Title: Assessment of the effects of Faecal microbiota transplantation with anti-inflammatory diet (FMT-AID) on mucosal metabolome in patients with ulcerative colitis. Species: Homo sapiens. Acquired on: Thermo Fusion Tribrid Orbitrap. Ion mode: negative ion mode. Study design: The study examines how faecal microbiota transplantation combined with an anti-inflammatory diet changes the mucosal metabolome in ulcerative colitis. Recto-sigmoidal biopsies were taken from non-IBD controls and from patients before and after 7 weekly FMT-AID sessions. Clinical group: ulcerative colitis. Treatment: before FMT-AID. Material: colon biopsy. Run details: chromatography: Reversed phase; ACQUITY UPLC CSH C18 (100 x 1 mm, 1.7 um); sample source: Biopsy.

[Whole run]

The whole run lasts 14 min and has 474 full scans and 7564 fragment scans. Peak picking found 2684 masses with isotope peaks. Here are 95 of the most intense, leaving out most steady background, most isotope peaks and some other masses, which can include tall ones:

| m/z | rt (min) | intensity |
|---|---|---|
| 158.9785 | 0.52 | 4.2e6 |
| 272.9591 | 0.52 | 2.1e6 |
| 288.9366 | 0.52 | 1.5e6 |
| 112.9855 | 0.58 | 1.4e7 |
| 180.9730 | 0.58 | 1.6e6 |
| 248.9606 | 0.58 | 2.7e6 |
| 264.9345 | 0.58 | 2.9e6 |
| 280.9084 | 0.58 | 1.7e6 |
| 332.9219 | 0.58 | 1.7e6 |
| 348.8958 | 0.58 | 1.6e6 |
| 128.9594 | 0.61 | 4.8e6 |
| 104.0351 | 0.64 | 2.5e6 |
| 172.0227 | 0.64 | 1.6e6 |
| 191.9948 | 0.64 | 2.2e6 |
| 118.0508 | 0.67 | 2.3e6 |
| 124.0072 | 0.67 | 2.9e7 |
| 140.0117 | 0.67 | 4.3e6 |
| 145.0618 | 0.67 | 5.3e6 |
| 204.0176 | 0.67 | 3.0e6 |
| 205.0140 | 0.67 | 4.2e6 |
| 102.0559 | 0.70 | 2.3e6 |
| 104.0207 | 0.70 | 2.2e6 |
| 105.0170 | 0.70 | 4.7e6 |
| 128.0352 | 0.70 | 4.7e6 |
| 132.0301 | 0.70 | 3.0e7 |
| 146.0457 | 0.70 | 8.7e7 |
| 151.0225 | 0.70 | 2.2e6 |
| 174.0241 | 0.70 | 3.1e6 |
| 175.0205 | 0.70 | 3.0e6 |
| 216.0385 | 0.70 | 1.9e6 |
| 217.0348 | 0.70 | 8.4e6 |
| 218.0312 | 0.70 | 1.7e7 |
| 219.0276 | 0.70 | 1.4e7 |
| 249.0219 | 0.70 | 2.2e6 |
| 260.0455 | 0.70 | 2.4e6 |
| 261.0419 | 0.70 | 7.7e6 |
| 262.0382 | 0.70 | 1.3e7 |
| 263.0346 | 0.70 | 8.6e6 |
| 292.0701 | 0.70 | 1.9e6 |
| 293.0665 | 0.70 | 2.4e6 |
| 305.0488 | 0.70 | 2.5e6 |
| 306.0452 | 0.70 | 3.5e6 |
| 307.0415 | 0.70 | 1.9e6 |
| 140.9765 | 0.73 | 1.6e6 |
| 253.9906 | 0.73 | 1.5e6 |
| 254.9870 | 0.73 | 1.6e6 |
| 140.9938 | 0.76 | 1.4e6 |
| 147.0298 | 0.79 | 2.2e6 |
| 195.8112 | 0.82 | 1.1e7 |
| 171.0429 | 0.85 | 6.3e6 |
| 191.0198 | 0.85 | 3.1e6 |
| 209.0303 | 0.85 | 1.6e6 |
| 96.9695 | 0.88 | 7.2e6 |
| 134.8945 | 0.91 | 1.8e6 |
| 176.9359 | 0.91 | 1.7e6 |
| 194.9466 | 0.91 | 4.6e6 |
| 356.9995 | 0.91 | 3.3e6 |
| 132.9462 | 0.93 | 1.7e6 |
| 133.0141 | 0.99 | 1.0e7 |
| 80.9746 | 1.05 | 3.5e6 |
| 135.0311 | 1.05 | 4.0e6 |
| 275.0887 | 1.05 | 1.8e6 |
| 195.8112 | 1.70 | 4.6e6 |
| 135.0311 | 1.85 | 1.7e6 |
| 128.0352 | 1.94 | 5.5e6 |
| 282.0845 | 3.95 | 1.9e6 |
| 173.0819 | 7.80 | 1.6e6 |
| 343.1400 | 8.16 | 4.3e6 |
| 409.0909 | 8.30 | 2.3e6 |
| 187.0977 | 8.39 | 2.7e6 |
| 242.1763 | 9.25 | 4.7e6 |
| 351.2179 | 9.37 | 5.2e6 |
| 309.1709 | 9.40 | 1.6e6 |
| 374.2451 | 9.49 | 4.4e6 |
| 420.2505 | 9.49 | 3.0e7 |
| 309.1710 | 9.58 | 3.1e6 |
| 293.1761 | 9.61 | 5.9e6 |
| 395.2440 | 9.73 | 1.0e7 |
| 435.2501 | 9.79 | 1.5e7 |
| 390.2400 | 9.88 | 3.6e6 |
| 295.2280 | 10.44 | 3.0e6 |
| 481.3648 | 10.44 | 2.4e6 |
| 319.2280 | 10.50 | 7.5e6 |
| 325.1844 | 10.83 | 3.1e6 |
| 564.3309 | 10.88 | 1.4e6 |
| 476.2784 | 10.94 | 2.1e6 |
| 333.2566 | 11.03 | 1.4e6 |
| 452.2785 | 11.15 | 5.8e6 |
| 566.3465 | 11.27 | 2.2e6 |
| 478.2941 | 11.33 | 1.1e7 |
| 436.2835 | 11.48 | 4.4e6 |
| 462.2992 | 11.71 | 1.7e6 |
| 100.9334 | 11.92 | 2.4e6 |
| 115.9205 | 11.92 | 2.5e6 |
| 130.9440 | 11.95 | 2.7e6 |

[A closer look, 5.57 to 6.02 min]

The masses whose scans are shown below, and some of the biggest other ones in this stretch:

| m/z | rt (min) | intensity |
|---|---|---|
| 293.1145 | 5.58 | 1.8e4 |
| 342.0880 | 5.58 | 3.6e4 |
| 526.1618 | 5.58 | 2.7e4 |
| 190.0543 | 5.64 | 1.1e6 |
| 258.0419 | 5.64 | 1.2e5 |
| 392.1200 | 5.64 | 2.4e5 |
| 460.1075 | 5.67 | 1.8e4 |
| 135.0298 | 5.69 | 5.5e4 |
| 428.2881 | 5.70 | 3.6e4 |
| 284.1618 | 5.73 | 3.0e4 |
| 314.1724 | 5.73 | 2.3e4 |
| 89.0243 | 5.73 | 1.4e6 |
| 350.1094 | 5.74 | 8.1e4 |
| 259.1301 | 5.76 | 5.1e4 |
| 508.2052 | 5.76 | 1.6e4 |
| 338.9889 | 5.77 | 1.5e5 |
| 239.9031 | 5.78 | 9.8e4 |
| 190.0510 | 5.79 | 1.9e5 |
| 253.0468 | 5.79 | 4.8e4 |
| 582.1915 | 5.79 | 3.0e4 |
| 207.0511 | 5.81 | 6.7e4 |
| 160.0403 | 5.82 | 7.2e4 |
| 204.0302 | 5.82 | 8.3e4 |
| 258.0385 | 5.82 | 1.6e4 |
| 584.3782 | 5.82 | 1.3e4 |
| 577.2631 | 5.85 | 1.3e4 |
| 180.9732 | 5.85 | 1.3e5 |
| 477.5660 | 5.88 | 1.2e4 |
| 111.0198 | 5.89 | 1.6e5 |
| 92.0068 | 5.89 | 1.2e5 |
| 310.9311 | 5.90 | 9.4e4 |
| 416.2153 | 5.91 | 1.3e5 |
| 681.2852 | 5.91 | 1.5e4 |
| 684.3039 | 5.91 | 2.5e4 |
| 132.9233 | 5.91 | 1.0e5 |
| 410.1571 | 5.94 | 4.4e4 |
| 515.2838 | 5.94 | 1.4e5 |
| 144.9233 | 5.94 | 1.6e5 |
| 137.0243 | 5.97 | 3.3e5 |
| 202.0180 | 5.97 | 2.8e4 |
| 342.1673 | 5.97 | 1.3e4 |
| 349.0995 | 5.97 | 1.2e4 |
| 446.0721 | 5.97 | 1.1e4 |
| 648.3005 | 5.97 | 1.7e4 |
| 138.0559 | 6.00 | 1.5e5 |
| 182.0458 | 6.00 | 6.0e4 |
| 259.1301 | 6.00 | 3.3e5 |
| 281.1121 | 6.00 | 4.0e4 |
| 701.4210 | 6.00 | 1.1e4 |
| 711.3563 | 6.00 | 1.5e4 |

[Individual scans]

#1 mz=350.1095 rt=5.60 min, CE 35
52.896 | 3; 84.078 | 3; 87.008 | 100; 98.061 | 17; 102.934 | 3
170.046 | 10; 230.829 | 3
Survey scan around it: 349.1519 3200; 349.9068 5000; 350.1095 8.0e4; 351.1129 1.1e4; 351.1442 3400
Likely formula C13H21NO10 ([M-H]-, ion C13H20NO10-). Class: Organooxygen compounds.
Possible structures for C13H21NO10 [M-H]- (probability):
N-Acetyl-9-O-acetylneuraminic acid, CC(=O)NC1C(O)CC(O)(C(=O)O)OC1C(O)C(O)COC(C)=O 0.47
7-O-Acetyl-N-acetylneuraminic acid, CC(=O)NC1C(O)CC(O)(C(=O)O)OC1C(OC(C)=O)C(O)CO 0.10
CC(=O)NC(C(O)CC(=O)C(=O)O)C(O)C(O)C(O)COC(C)=O 0.05
CC(=O)NC1C(O)CC(O)(C(=O)O)OC1C(O)C(CO)OC(C)=O 0.04
CC(=O)NC1C(OC(C)=O)CC(O)(C(=O)O)OC1C(O)C(O)CO 0.03
something else 0.31
Assigned peaks:
m/z 87.008 C3H3O3-
m/z 98.061 C5H8NO-
m/z 170.046 C7H8NO4- (C6H12O6 lost)

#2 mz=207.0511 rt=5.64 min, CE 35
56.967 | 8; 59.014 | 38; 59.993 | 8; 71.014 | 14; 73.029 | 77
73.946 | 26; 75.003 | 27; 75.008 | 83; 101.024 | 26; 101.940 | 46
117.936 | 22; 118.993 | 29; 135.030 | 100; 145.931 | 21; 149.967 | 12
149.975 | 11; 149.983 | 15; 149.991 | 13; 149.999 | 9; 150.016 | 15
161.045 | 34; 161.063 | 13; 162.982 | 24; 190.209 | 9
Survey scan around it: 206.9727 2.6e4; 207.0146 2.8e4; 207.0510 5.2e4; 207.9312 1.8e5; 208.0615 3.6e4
The ion is C7H11O7-.
Assigned peaks:
m/z 59.014 C2H3O2- (C5H8O5 lost)
m/z 71.014 C3H3O2- (C4H8O5 lost)
m/z 73.029 C3H5O2- (C4H6O5 lost)
m/z 75.008 C2H3O3- (C5H8O4 lost)
m/z 101.024 C4H5O3- (C3H6O4 lost)
m/z 135.030 C4H7O5- (C3H4O2 lost)
m/z 161.045 C6H9O5- (CH2O2 lost)

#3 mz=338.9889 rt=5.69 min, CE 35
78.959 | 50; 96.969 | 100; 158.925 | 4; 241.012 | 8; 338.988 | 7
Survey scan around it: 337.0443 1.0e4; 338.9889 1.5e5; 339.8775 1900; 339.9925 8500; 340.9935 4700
Likely formula C6H14O12P2 ([M-H]-, ion C6H13O12P2-).
Assigned peaks:
m/z 78.959 O3P-
m/z 96.969 H2O4P-
m/z 241.012 C6H10O8P- (H3PO4 lost)
m/z 338.988 C6H13O12P2- precursor

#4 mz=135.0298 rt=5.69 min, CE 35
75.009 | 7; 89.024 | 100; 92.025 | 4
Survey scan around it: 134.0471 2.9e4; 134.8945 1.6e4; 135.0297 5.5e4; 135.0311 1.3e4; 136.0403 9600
The ion is C4H7O5-.
Assigned peaks:
m/z 75.009 C2H3O3- (C2H4O2 lost)
m/z 89.024 C3H5O3- (CH2O2 lost)

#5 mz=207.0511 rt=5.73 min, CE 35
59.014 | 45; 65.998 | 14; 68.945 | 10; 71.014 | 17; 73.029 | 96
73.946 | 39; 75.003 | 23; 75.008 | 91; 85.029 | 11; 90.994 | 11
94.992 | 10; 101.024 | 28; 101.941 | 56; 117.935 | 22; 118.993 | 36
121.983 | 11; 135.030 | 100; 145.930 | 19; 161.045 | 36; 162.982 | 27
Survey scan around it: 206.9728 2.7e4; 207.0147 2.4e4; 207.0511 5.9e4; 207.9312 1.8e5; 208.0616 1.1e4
The ion is C7H11O7-.
Assigned peaks:
m/z 59.014 C2H3O2- (C5H8O5 lost)
m/z 71.014 C3H3O2- (C4H8O5 lost)
m/z 73.029 C3H5O2- (C4H6O5 lost)
m/z 75.008 C2H3O3- (C5H8O4 lost)
m/z 85.029 C4H5O2- (C3H6O5 lost)
m/z 101.024 C4H5O3- (C3H6O4 lost)
m/z 135.030 C4H7O5- (C3H4O2 lost)
m/z 161.045 C6H9O5- (CH2O2 lost)

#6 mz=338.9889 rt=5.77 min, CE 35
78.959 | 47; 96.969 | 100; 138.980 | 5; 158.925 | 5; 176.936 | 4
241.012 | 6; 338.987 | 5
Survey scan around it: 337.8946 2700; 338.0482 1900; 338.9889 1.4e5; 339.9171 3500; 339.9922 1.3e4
Likely formula C6H14O12P2 ([M-H]-, ion C6H13O12P2-). Class: Organooxygen compounds.
Assigned peaks:
m/z 78.959 O3P-
m/z 96.969 H2O4P-
m/z 138.980 C2H4O5P-
m/z 241.012 C6H10O8P- (H3PO4 lost)
m/z 338.987 C6H13O12P2- precursor

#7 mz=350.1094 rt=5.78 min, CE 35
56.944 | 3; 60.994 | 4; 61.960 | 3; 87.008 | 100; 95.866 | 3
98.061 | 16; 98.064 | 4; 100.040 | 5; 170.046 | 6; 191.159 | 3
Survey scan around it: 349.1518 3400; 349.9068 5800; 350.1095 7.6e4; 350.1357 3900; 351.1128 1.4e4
Likely formula C13H21NO10 ([M-H]-, ion C13H20NO10-). Class: Organooxygen compounds.
Possible structures for C13H21NO10 [M-H]- (probability):
N-Acetyl-9-O-acetylneuraminic acid, CC(=O)NC1C(O)CC(O)(C(=O)O)OC1C(O)C(O)COC(C)=O 0.47
7-O-Acetyl-N-acetylneuraminic acid, CC(=O)NC1C(O)CC(O)(C(=O)O)OC1C(OC(C)=O)C(O)CO 0.10
CC(=O)NC(C(O)CC(=O)C(=O)O)C(O)C(O)C(O)COC(C)=O 0.05
CC(=O)NC1C(O)CC(O)(C(=O)O)OC1C(O)C(CO)OC(C)=O 0.04
CC(=O)NC1C(OC(C)=O)CC(O)(C(=O)O)OC1C(O)C(O)CO 0.03
something else 0.31
Assigned peaks:
m/z 60.994 CHO3-
m/z 87.008 C3H3O3-
m/z 98.061 C5H8NO-
m/z 100.040 C4H6NO2-
m/z 170.046 C7H8NO4- (C6H12O6 lost)

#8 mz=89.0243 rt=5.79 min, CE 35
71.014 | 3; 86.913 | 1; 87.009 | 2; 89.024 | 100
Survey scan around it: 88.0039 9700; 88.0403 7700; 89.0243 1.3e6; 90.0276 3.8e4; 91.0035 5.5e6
The ion is C3H5O3-.
Possible structures for C3H6O3 [M-H]- (probability):
Dihydroxyacetone, O=C(CO)CO 0.18
1,1-dihydroxypropan-2-one, CC(=O)C(O)O 0.04
Lactic acid, CC(O)C(=O)O 0.03
something else 0.75
Assigned peaks:
m/z 71.014 C3H3O2- (H2O lost)
m/z 89.024 C3H5O3- precursor

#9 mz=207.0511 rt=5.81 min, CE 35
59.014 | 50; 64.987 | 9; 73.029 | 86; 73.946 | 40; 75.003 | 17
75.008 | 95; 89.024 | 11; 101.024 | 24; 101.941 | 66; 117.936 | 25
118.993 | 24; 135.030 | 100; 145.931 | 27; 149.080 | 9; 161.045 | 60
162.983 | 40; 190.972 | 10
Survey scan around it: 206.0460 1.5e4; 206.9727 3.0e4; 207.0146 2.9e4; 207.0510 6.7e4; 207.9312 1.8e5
The ion is C7H11O7-.
Assigned peaks:
m/z 59.014 C2H3O2- (C5H8O5 lost)
m/z 73.029 C3H5O2- (C4H6O5 lost)
m/z 75.008 C2H3O3- (C5H8O4 lost)
m/z 89.024 C3H5O3- (C4H6O4 lost)
m/z 101.024 C4H5O3- (C3H6O4 lost)
m/z 135.030 C4H7O5- (C3H4O2 lost)
m/z 161.045 C6H9O5- (CH2O2 lost)

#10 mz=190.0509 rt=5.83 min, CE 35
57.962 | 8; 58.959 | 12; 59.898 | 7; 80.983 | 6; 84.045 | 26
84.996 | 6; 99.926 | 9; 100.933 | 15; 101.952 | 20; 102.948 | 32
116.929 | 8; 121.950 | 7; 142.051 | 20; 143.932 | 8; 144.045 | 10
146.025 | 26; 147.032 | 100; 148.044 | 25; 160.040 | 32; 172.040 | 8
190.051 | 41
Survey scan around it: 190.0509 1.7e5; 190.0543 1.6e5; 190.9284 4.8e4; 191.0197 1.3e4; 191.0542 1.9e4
The ion is C10H8NO3-.
Assigned peaks:
m/z 144.045 C9H6NO- (CH2O2 lost)
m/z 147.032 C8H5NO2-•
m/z 160.040 C9H6NO2- (CH2O lost)
m/z 172.040 C10H6NO2- (H2O lost)
m/z 190.051 C10H8NO3- precursor

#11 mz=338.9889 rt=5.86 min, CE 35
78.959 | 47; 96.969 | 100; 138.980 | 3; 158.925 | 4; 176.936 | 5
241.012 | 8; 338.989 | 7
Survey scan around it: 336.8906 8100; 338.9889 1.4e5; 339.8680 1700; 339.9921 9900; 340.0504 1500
Likely formula C6H14O12P2 ([M-H]-, ion C6H13O12P2-). Class: Organooxygen compounds.
Assigned peaks:
m/z 78.959 O3P-
m/z 96.969 H2O4P-
m/z 241.012 C6H10O8P- (H3PO4 lost)
m/z 338.989 C6H13O12P2- precursor

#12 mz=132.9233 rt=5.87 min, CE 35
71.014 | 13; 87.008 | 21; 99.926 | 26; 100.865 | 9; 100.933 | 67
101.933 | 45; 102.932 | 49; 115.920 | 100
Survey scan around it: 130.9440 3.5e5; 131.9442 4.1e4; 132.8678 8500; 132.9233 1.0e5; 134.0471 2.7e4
Reads as inorganic or metal-containing ion.

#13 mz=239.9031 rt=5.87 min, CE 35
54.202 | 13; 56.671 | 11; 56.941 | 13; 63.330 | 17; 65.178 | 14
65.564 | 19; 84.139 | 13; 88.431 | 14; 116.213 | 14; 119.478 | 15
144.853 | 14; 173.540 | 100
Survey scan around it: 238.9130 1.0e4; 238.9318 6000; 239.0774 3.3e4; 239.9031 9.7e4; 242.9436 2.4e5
Reads as inorganic or metal-containing ion. A better scan would help confirm this.

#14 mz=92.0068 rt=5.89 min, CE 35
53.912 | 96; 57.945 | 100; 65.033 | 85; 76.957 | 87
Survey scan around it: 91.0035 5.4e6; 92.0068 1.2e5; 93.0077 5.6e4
Reads as inorganic or metal-containing ion.

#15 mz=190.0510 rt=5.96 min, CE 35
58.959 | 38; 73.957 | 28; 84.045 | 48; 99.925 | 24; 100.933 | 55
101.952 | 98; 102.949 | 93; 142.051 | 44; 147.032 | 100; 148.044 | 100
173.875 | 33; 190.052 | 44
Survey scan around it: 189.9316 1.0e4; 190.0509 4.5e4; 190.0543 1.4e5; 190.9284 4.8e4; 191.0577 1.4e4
The ion is C10H8NO3-. A better scan would help confirm this. Much of the strong signal is not assigned to this ion. The spectrum may be mixed.

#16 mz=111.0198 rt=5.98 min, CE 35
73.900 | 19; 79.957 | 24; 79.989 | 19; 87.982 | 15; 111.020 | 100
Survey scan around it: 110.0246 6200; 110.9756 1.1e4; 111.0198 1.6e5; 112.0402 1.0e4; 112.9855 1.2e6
Reads as inorganic or metal-containing ion.

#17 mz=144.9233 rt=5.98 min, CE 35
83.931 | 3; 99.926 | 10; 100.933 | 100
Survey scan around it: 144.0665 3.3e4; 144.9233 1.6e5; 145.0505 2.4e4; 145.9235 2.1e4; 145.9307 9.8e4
Reads as inorganic or metal-containing ion.

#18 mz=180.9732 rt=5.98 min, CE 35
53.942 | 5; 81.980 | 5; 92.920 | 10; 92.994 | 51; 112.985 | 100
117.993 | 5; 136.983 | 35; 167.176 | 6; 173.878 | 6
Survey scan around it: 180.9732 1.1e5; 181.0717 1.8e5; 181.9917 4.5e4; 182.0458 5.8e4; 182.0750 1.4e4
Tentatively Trifluoroacetic acid, O=C(O)C(F)(F)F (C2HF3O2, [M-H+HCOONa]-). This ion alone may not settle the call. The spectrum may be mixed.
Assigned peaks:
m/z 112.985 C2F3O2- (CHNaO2 lost)
m/z 136.983 C2HF3NaO2- (CO2 lost)

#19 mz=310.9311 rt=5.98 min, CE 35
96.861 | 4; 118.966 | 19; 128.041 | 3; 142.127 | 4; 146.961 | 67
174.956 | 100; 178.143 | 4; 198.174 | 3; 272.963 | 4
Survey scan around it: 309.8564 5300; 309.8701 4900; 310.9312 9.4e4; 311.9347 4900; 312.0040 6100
Reads as inorganic or metal-containing ion.

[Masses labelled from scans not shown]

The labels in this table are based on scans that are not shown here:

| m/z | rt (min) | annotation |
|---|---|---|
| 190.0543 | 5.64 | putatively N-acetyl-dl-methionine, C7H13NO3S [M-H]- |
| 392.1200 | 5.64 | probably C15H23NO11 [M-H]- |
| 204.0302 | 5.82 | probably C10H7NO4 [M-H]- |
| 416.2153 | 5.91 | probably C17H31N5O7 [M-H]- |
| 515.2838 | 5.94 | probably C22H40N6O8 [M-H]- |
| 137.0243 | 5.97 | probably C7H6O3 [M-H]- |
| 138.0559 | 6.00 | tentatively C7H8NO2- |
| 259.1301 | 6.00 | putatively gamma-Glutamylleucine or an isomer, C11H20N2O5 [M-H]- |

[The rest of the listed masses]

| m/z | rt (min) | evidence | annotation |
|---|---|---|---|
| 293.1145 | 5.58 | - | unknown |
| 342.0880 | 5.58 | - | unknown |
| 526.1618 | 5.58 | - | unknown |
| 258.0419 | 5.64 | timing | probably [M-H+HCOONa]- of the molecule that gives 190.0543 (putatively N-acetyl-dl-methionine) |
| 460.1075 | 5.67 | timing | probably [M-H+HCOONa]- of the molecule that gives 392.1200 (C15H23NO11) |
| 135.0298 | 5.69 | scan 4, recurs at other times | C4H7O5- (perhaps background, or a peak's tail) |
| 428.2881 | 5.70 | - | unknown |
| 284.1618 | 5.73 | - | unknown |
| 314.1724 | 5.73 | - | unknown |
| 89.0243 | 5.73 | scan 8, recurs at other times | C3H5O3- (perhaps background, or a peak's tail) |
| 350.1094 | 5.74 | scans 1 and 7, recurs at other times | probably C13H21NO10 [M-H]- (perhaps background, or a peak's tail) |
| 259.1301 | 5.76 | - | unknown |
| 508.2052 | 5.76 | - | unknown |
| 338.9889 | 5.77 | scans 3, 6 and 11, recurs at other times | probably C6H14O12P2 [M-H]- (perhaps background, or a peak's tail) |
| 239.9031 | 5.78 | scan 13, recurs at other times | probably an inorganic or metal-containing ion (perhaps background, or a peak's tail) |
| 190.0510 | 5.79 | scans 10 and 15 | C10H8NO3-, which with 253.0468 and 258.0385 fits [M-H]- of C10H9NO3 |
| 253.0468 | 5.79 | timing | probably [M+NO3]- of the molecule that gives 190.0510 (C10H9NO3) |
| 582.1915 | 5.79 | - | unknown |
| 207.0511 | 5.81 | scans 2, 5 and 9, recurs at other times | C7H11O7- (perhaps background, or a peak's tail) |
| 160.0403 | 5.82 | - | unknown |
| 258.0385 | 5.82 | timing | probably [M-H+HCOONa]- of the molecule that gives 190.0510 (C10H9NO3) |
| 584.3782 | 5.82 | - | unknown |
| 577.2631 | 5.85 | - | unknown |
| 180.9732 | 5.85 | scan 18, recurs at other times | tentatively Trifluoroacetic acid, C2HF3O2 [M-H+HCOONa]- (the spectrum may be mixed), usually a lab contaminant (perhaps background, or a peak's tail) |
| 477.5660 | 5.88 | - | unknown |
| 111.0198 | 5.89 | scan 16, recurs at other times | probably an inorganic or metal-containing ion (perhaps background, or a peak's tail) |
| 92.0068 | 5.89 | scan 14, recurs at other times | probably an inorganic or metal-containing ion (perhaps background, or a peak's tail) |
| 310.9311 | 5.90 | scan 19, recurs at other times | probably an inorganic or metal-containing ion (perhaps background, or a peak's tail) |
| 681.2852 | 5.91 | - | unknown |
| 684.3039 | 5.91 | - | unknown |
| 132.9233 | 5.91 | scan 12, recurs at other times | probably an inorganic or metal-containing ion (perhaps background, or a peak's tail) |
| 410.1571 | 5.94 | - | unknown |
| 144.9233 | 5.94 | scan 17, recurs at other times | probably an inorganic or metal-containing ion (perhaps background, or a peak's tail) |
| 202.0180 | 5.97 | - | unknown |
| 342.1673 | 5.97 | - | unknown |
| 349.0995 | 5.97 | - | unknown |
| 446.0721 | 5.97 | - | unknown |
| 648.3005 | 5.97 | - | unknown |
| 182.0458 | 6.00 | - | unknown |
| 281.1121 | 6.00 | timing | probably [M+Na-2H]- of the molecule that gives 259.1301 (putatively gamma-Glutamylleucine or an isomer) |
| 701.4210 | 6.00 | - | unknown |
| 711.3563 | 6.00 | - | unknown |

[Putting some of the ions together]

- At 5.64 min, 2 masses probably come from one molecule, putatively N-acetyl-dl-methionine (C7H13NO3S): 190.0543 [M-H]- and 258.0419 [M-H+HCOONa]-.
- At 5.64 min, 2 masses probably come from one molecule, C15H23NO11: 392.1200 [M-H]- and 460.1075 [M-H+HCOONa]-.
- At 5.79 min, 3 masses probably come from one molecule, C10H9NO3: 190.0510 [M-H]-, 253.0468 [M+NO3]- and 258.0385 [M-H+HCOONa]-.
- At 6.00 min, 2 masses probably come from one molecule, putatively gamma-Glutamylleucine or an isomer (C11H20N2O5): 259.1301 [M-H]- and 281.1121 [M+Na-2H]-.